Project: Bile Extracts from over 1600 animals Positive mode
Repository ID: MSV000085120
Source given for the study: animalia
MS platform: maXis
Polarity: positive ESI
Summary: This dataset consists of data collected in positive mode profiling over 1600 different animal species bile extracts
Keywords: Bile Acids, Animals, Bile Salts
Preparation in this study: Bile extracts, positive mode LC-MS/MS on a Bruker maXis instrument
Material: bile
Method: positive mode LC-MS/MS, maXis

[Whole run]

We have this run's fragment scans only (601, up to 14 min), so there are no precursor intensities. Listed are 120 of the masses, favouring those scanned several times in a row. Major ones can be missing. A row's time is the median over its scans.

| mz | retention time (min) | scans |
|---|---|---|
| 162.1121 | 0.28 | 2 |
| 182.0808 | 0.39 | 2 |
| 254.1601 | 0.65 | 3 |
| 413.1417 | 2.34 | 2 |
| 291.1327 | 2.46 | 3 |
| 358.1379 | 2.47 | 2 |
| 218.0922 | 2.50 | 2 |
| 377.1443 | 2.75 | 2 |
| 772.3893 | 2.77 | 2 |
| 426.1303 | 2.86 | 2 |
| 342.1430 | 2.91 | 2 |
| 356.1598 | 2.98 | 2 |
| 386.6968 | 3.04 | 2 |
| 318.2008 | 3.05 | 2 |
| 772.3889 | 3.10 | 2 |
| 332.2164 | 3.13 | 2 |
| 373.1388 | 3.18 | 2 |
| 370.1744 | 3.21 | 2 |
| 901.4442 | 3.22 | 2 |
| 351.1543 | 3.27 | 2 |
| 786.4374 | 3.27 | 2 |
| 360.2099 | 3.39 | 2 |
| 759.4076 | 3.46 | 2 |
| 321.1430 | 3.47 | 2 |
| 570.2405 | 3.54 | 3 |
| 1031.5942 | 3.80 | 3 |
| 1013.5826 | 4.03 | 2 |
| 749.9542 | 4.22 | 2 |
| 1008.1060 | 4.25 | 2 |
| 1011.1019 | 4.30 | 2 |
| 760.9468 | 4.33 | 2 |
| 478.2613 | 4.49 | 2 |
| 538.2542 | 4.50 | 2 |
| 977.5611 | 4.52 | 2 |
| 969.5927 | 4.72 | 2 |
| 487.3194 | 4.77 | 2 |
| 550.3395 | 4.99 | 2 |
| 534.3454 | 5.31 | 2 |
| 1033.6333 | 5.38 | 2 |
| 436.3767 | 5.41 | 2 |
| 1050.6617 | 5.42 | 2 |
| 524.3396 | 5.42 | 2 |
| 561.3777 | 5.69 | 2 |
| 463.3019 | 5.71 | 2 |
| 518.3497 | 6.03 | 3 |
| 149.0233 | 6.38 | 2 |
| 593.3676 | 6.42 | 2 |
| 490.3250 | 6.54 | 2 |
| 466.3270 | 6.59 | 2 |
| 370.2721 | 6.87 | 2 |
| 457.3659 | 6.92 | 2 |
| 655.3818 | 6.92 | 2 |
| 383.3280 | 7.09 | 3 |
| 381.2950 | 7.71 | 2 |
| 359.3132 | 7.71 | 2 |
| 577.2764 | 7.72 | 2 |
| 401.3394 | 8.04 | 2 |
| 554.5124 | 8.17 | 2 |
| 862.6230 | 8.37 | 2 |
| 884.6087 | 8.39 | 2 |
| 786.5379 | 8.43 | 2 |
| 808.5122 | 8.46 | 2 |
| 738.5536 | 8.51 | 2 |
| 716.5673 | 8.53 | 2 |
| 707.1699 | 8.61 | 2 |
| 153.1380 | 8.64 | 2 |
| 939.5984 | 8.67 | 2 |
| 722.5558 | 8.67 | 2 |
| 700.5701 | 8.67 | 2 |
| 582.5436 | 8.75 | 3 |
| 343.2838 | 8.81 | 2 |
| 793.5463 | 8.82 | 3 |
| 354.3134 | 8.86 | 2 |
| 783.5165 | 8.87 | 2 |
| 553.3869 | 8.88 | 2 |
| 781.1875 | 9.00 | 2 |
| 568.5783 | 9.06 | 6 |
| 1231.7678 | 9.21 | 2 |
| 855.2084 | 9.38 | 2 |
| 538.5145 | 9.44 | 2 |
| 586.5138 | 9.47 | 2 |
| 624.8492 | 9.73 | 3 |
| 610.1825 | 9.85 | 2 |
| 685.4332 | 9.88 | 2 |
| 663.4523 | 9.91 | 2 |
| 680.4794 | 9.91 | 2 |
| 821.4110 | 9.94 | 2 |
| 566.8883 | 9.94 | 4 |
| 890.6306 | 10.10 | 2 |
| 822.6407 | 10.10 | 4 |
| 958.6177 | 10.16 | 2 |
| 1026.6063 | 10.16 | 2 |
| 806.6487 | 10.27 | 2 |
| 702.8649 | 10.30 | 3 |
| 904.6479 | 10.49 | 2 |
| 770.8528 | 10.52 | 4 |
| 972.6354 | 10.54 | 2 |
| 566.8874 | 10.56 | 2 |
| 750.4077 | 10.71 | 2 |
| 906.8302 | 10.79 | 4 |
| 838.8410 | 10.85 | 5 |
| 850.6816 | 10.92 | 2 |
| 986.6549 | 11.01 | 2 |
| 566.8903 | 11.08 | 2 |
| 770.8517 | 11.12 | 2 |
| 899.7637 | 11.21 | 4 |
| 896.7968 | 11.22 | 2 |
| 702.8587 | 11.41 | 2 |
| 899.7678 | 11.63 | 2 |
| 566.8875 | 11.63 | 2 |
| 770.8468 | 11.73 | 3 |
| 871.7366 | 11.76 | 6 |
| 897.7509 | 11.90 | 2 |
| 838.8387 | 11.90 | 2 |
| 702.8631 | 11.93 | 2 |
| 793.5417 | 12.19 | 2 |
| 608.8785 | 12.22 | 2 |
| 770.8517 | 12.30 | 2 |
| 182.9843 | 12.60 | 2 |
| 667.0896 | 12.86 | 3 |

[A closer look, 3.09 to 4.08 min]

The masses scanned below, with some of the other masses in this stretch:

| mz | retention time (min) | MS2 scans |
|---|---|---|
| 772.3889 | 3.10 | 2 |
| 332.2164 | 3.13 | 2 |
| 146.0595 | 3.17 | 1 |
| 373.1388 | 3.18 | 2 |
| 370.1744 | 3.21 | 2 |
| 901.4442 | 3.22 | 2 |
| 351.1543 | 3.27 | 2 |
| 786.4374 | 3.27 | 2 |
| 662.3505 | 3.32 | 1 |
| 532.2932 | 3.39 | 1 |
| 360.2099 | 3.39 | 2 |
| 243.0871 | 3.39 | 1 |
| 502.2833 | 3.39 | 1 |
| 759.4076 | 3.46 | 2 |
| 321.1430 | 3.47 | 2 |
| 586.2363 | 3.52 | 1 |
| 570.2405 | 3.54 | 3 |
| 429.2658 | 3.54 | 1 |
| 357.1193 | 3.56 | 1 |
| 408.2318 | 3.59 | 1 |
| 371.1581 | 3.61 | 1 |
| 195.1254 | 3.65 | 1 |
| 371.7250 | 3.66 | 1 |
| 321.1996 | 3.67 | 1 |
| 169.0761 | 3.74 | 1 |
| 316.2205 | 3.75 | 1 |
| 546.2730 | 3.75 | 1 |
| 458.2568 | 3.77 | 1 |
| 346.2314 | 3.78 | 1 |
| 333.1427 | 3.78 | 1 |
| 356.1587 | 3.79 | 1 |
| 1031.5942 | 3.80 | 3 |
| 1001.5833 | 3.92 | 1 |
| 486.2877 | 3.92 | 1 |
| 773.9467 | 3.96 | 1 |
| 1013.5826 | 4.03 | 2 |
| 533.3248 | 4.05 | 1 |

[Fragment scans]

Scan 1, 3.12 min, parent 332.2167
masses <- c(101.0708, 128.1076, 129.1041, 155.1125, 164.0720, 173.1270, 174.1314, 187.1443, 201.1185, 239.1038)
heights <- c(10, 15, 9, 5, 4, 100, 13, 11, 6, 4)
Ion C15H30N3O5+, likely [M+H]+ of C15H29N3O5; structure open. (p = 0.76).
Structure candidates for C15H29N3O5 [M+H]+, most likely first: Ser-Ile-Ile, CCC(C)C(NC(=O)C(NC(=O)C(N)CO)C(C)CC)C(=O)O 0.10; Thr-Val-Leu, CC(C)CC(NC(=O)C(NC(=O)C(N)C(C)O)C(C)C)C(=O)O 0.10; Ser-Leu-Leu, CC(C)CC(NC(=O)C(CC(C)C)NC(=O)C(N)CO)C(=O)O 0.09; Ser-Leu-Ile, CCC(C)C(NC(=O)C(CC(C)C)NC(=O)C(N)CO)C(=O)O 0.05; Ser-Ile-Leu, CCC(C)C(NC(=O)C(N)CO)C(=O)NC(CC(C)C)C(=O)O 0.03; not listed 0.63
Peak formulas, by exact mass: 187.1443 C9H19N2O2+ loss of C6H11NO3; 173.1270 C8H17N2O2+ loss of C7H13NO3; 128.1076 C7H14NO+; 101.0708 C4H9N2O+

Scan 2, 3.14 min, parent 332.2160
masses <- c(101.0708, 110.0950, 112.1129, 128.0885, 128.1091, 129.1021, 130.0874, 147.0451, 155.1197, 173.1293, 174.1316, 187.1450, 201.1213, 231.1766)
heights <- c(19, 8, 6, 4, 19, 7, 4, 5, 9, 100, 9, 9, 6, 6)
Best ion formula, uncertain: C15H30N3O5+. This scan alone may not settle the call. (p = 0.68).
Structure candidates for C15H29N3O5 [M+H]+, most likely first: Ser-Leu-Leu, CC(C)CC(NC(=O)C(CC(C)C)NC(=O)C(N)CO)C(=O)O 0.10; Ser-Ile-Ile, CCC(C)C(NC(=O)C(NC(=O)C(N)CO)C(C)CC)C(=O)O 0.08; Thr-Val-Leu, CC(C)CC(NC(=O)C(NC(=O)C(N)C(C)O)C(C)C)C(=O)O 0.07; Ser-Leu-Ile, CCC(C)C(NC(=O)C(CC(C)C)NC(=O)C(N)CO)C(=O)O 0.05; Ser-Ile-Leu, CCC(C)C(NC(=O)C(N)CO)C(=O)NC(CC(C)C)C(=O)O 0.03; not listed 0.67
Peak formulas, by exact mass: 201.1213 C9H17N2O3+ loss of C6H13NO2; 187.1450 C9H19N2O2+ loss of C6H11NO3; 173.1293 C8H17N2O2+ loss of C7H13NO3; 129.1021 C6H13N2O+; 112.1129 C7H14N+; 110.0950 C7H12N+; 101.0708 C4H9N2O+

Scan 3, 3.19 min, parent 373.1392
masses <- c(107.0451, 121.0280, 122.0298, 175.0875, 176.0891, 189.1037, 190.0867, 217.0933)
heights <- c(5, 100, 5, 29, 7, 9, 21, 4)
Best ion formula, uncertain: C19H21N2O6+. (p = 0.56).
Peak formulas, by exact mass: 190.0867 C11H12NO2+ loss of C8H9NO4; 175.0875 C10H11N2O+ loss of C9H10O5; 121.0280 C7H5O2+; 107.0451 C2H7N2O3+

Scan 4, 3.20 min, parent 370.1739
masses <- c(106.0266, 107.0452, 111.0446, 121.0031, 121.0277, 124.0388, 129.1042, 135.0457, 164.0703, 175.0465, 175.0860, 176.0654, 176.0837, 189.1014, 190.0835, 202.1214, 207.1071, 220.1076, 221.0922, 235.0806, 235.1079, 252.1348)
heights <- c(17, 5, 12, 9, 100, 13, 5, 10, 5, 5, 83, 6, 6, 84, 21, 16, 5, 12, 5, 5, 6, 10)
Ion C20H24N3O4+, likely [M+H]+ of C20H23N3O4; structure open. This scan alone may not settle the call. (p = 0.82).
Peak formulas, by exact mass: 235.1079 C12H15N2O3+ loss of C8H9NO; 221.0922 C11H13N2O3+ loss of C9H11NO; 220.1076 C11H14N3O2+ loss of C9H10O2; 202.1214 C13H16NO+ loss of C7H8N2O3; 189.1014 C11H13N2O+ loss of C9H11NO3; 176.0654 C5H10N3O4+ loss of C15H14; 175.0860 C10H11N2O+ loss of C10H13NO3; 164.0703 C9H10NO2+; 124.0388 C6H6NO2+; 121.0277 C7H5O2+; 111.0446 C6H7O2+; 107.0452 C2H7N2O3+

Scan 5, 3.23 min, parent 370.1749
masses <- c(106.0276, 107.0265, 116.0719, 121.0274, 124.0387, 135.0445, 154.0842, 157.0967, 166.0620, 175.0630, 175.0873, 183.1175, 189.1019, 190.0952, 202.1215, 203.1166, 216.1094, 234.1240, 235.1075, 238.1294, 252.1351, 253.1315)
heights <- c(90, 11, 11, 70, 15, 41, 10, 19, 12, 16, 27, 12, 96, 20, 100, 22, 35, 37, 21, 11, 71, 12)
Best ion formula, uncertain: C20H24N3O4+. (p = 0.52).
Peak formulas, by exact mass: 253.1315 C16H17N2O+ loss of C4H7NO3; 235.1075 C12H15N2O3+ loss of C8H9NO; 234.1240 C12H16N3O2+ loss of C8H8O2; 203.1166 C12H15N2O+ loss of C8H9NO3; 202.1215 C13H16NO+ loss of C7H8N2O3; 190.0952 C10H12N3O+ loss of C10H12O3; 189.1019 C11H13N2O+ loss of C9H11NO3; 183.1175 C14H15+ loss of C6H9N3O4; 175.0873 C10H11N2O+ loss of C10H13NO3; 157.0967 C7H13N2O2+; 154.0842 C8H12NO2+; 135.0445 C8H7O2+; 124.0387 C6H6NO2+; 121.0274 C7H5O2+; 106.0276 C6H4NO+

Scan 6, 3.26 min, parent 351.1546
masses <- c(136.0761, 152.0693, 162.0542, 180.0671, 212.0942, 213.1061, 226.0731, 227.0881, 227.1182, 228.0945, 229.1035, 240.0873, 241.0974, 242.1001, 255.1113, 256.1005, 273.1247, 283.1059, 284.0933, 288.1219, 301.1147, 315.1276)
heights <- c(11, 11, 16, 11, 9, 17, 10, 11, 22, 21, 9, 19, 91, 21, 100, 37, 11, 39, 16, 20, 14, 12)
Best ion formula, uncertain: C17H23N2O6+. (p = 0.62).
Peak formulas, by exact mass: 301.1147 C16H17N2O4+; 288.1219 C16H18NO4+ loss of CH5NO2; 284.0933 C16H14NO4+; 283.1059 C16H15N2O3+; 273.1247 C15H17N2O3+ loss of C2H6O3; 255.1113 C15H15N2O2+; 241.0974 C14H13N2O2+; 240.0873 C11H14NO5+ loss of C6H9NO; 227.1182 C14H15N2O+ loss of C3H8O5; 213.1061 C6H17N2O6+ loss of C11H6; 162.0542 C9H8NO2+ loss of C8H15NO4; 152.0693 C8H10NO2+ loss of C9H13NO4; 136.0761 C8H10NO+

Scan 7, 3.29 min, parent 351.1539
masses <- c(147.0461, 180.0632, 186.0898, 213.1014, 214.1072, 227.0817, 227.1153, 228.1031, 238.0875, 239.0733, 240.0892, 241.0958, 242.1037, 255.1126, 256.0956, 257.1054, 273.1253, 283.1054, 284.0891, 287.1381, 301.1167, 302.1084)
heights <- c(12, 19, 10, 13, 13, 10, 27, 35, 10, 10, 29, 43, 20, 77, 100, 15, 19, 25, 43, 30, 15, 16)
Best ion formula, uncertain: C17H23N2O6+. (p = 0.54).
Peak formulas, by exact mass: 301.1167 C16H17N2O4+; 287.1381 C16H19N2O3+ loss of CH2O2 + H2O; 284.0891 C16H14NO4+; 283.1054 C16H15N2O3+; 256.0956 C15H14NO3+; 255.1126 C15H15N2O2+; 241.0958 C14H13N2O2+; 238.0875 C15H12NO2+; 228.1031 C14H14NO2+ loss of C3H9NO4; 227.1153 C14H15N2O+ loss of C3H8O5; 214.1072 C10H16NO4+ loss of C7H7NO2; 213.1014 C13H13N2O+ loss of C4H10O5; 186.0898 C12H12NO+ loss of C5H11NO5; 180.0632 C9H10NO3+ loss of C8H13NO3

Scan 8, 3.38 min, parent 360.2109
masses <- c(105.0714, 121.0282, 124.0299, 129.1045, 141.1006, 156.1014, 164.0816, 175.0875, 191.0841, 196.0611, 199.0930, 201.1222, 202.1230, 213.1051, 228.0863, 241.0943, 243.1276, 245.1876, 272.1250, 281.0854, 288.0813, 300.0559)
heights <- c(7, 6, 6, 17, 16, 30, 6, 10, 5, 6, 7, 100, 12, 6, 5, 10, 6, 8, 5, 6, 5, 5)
The ion is C16H30N3O6+. This scan alone may not settle the call. (p = 0.92).
Structure candidates for C16H29N3O6 [M+H]+, most likely first: Val-Glu-Ile, CCC(C)C(NC(=O)C(CCC(=O)O)NC(=O)C(N)C(C)C)C(=O)O 0.05; Val-Glu-Leu, CC(C)CC(NC(=O)C(CCC(=O)O)NC(=O)C(N)C(C)C)C(=O)O 0.04; Asp-Ile-Ile, CCC(C)C(NC(=O)C(NC(=O)C(N)CC(=O)O)C(C)CC)C(=O)O 0.03; not listed 0.88
Peak formulas, by exact mass: 228.0863 C10H14NO5+ loss of C6H16N2O; 201.1222 C9H17N2O3+ loss of C7H13NO3; 199.0930 C5H15N2O6+ loss of C11H15N; 196.0611 C9H10NO4+; 191.0841 C15H11+; 175.0875 C10H11N2O+; 164.0816 C8H10N3O+; 156.1014 C8H14NO2+; 141.1006 C7H13N2O+; 121.0282 C7H5O2+

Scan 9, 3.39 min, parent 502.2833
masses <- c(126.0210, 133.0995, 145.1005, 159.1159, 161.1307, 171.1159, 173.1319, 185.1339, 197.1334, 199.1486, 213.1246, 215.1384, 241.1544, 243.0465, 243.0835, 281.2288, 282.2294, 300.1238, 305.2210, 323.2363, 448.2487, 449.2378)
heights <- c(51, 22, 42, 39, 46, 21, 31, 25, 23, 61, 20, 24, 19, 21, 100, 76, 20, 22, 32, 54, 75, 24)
The ion is C25H44NO7S+. (p = 1.00). Class: Steroids and steroid derivatives.
Peak formulas, by exact mass: 449.2378 C25H37O5S+ loss of 2 H2O + NH3; 448.2487 C25H38NO4S+ loss of 3 H2O; 300.1238 C14H22NO4S+; 281.2288 C18H33S+; 243.0465 C14H11O2S+; 199.1486 C15H19+; 185.1339 C11H21S+; 173.1319 C13H17+; 171.1159 C13H15+; 161.1307 C12H17+; 159.1159 C12H15+; 145.1005 C11H13+; 133.0995 C10H13+; 126.0210 C2H8NO3S+

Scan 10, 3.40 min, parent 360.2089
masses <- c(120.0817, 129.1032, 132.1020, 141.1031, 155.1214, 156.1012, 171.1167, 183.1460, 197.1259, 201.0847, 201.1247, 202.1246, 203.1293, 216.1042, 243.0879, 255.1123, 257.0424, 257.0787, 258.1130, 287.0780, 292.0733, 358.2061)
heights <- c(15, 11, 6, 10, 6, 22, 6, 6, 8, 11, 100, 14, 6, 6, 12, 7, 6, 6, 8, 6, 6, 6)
Best ion formula, uncertain: C16H30N3O6+. This scan alone may not settle the call.

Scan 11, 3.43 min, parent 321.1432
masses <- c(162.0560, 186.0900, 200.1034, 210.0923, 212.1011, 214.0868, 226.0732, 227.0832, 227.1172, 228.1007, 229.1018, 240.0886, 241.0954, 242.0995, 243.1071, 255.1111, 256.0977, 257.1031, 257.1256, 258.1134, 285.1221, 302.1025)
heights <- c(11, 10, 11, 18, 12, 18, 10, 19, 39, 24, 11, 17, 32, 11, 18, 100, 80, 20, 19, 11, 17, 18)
Ion C16H21N2O5+, likely [M+H]+ of C16H20N2O5; structure open. (p = 0.75).
Structure candidates for C16H20N2O5 [M+H]+, most likely first: Cc1ncc(CO)c(Cc2nc(C)c(O)c(CO)c2CO)c1O 0.44; Cc1ncc(CO)c(C(CO)c2[nH]cc(C)c(=O)c2CO)c1O 0.10; Cc1ncc(CO)c(CO)c1Oc1c(C)ncc(CO)c1CO 0.06; not listed 0.40
Peak formulas, by exact mass: 285.1221 C16H17N2O3+ loss of 2 H2O; 258.1134 C15H16NO3+ loss of CH5NO2; 256.0977 C15H14NO3+; 255.1111 C15H15N2O2+; 241.0954 C14H13N2O2+; 228.1007 C14H14NO2+ loss of C2H7NO3; 227.1172 C14H15N2O+ loss of C2H6O4; 214.0868 C13H12NO2+ loss of C3H9NO3; 210.0923 C14H12NO+; 186.0900 C12H12NO+ loss of C4H9NO4

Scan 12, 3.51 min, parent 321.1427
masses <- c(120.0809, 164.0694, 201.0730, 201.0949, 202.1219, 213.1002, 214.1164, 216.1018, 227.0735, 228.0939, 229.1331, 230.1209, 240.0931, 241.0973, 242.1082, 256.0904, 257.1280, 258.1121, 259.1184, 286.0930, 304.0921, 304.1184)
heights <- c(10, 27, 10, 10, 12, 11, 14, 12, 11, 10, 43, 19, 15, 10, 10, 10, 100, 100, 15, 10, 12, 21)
Ion C16H21N2O5+, likely [M+H]+ of C16H20N2O5; structure open. (p = 0.76).
Peak formulas, by exact mass: 304.1184 C16H18NO5+ loss of NH3; 258.1121 C15H16NO3+ loss of CH5NO2; 257.1280 C15H17N2O2+ loss of CH2O2 + H2O; 241.0973 C14H13N2O2+; 229.1331 C14H17N2O+ loss of C2H4O4; 216.1018 C13H14NO2+ loss of C3H7NO3; 213.1002 C13H13N2O+ loss of C3H8O4; 202.1219 C13H16NO+ loss of C3H5NO4; 164.0694 C9H10NO2+ loss of C7H11NO3; 120.0809 C8H10N+

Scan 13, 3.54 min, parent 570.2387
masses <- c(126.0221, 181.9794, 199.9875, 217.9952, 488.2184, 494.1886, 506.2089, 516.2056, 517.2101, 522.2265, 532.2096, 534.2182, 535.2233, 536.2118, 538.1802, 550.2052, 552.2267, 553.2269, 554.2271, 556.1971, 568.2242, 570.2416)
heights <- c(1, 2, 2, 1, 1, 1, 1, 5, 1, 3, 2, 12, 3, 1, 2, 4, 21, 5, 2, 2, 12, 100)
Precursor loses H2O to 552.2267, 2 H2O to 534.2182, 3 H2O to 516.2056.

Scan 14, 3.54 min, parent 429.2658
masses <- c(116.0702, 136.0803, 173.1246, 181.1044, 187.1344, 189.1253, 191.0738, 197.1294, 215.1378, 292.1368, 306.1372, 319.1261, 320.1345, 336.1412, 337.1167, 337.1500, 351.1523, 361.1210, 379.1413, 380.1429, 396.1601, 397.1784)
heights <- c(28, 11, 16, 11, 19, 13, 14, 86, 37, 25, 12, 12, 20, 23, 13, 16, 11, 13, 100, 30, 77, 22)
Best ion formula, uncertain: C20H37N4O6+. This scan alone may not settle the call. Some main peaks are unassigned, so the spectrum may be mixed.

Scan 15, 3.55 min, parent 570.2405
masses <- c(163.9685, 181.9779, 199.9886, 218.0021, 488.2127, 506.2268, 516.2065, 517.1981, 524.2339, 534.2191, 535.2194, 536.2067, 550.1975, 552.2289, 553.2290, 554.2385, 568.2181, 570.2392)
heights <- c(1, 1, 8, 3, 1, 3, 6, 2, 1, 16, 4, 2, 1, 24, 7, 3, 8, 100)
Precursor loses H2O to 552.2289, 2 H2O to 534.2191, 3 H2O to 516.2065, CH2O2 + H2O to 506.2268.

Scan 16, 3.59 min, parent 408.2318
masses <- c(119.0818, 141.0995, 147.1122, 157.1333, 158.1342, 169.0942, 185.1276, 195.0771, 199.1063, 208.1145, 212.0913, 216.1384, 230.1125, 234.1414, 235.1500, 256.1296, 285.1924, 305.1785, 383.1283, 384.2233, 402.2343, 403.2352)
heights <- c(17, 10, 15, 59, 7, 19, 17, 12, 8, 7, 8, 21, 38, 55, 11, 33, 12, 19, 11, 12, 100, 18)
Best ion formula, uncertain: C20H35NNaO6+. Another ion of the same compound would help confirm this. Some main peaks are unassigned, so the spectrum may be mixed.

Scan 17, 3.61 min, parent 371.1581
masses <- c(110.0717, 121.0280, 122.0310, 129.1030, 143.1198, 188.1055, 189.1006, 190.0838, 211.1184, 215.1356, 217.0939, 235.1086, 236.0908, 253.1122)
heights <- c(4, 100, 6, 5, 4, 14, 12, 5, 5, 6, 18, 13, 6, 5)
Best ion formula, uncertain: C20H23N2O5+. (p = 0.52).
Peak formulas, by exact mass: 236.0908 C12H14NO4+ loss of C8H9NO; 235.1086 C12H15N2O3+ loss of C8H8O2; 189.1006 C11H13N2O+ loss of C9H10O4; 188.1055 C12H14NO+ loss of C8H9NO4; 129.1030 C6H13N2O+; 121.0280 C7H5O2+

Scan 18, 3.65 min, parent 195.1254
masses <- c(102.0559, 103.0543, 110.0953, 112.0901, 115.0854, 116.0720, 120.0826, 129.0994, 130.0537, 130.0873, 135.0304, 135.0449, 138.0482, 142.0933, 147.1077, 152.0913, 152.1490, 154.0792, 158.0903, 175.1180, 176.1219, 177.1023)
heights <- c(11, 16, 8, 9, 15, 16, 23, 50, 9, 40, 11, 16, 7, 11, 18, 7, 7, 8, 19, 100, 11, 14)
Precursor loses HF to 175.1180. By mass alone: 130.0873 C6H12NO2+.

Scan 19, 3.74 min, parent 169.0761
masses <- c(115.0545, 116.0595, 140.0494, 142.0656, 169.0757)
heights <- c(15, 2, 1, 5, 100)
Tentatively Norharman, c1ccc2c(c1)[nH]c1cnccc12 (C11H8N2, [M+H]+). (p = 0.53).
Structure candidates for C11H8N2 [M+H]+, most likely first: Norharman, c1ccc2c(c1)[nH]c1cnccc12 0.53; 5-Carboline, c1ccc2c(c1)[nH]c1ccncc12 0.04; not listed 0.43
Peak formulas, by exact mass: 169.0757 C11H9N2+ (precursor); 142.0656 C10H8N+ loss of HCN; 140.0494 C10H6N+ loss of CH3N; 115.0545 C9H7+ loss of C2H2N2

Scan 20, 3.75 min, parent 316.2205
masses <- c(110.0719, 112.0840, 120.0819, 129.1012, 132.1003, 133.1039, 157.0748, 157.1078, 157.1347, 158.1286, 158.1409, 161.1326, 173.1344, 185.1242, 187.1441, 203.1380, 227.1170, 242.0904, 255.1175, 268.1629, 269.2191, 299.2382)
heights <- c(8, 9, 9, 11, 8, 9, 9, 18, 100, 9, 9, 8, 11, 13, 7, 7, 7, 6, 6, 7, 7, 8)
No annotation.

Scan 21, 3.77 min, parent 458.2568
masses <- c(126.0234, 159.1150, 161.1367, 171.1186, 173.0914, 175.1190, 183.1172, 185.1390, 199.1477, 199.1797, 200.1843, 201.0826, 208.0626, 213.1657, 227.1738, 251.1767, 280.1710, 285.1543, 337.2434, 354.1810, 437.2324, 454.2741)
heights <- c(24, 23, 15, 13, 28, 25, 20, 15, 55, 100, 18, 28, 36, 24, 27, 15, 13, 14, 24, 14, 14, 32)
Not annotated.

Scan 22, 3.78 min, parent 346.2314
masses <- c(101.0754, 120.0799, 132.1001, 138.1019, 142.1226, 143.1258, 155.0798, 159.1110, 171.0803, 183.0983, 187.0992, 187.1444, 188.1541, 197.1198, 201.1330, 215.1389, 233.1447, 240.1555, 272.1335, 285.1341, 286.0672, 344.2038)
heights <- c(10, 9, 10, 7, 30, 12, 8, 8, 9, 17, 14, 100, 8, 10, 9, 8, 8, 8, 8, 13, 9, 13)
Unassigned.

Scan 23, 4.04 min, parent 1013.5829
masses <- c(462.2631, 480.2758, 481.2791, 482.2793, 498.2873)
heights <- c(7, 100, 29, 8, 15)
Best ion formula, uncertain: C52H89N2O13S2+. Another ion of the same compound would help confirm this. (p = 0.89)

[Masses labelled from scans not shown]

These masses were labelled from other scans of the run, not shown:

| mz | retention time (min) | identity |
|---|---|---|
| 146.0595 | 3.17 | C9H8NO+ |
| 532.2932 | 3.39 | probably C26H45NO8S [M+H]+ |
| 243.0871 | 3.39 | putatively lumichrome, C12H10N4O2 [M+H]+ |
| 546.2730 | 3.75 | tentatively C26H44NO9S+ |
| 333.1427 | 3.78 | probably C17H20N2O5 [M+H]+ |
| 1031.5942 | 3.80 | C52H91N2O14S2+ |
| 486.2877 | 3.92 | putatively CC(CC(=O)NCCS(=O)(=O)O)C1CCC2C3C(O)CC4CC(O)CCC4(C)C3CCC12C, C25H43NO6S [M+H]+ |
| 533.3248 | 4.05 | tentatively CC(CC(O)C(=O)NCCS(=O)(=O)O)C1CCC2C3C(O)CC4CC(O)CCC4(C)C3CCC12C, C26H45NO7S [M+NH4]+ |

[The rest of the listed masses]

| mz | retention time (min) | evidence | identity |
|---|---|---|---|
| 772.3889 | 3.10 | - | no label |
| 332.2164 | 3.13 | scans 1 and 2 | probably C15H29N3O5 [M+H]+ |
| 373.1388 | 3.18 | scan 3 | tentatively C19H21N2O6+ |
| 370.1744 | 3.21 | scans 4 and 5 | probably C20H23N3O4 [M+H]+ |
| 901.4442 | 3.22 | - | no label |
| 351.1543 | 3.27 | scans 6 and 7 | tentatively C17H23N2O6+ |
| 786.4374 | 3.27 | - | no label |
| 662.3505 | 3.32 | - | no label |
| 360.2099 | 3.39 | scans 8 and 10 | probably C16H30N3O6+ |
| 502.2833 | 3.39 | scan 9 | C25H44NO7S+ |
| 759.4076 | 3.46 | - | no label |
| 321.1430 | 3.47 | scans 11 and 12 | probably C16H20N2O5 [M+H]+ |
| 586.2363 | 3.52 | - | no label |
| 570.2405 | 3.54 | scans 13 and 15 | no label |
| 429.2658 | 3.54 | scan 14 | tentatively C20H37N4O6+ (the spectrum may be mixed) |
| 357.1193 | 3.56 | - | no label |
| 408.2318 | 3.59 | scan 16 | tentatively C20H35NNaO6+ (the spectrum may be mixed) |
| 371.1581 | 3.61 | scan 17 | tentatively C20H23N2O5+ |
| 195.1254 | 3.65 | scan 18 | no label |
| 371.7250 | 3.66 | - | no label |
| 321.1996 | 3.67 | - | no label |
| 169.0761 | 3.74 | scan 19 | tentatively Norharman, C11H8N2 [M+H]+ |
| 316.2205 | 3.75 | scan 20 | no label |
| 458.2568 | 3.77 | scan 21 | no label |
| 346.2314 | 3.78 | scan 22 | no label |
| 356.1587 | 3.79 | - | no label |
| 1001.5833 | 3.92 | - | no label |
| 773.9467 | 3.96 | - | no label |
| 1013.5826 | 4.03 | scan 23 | tentatively C52H89N2O13S2+ |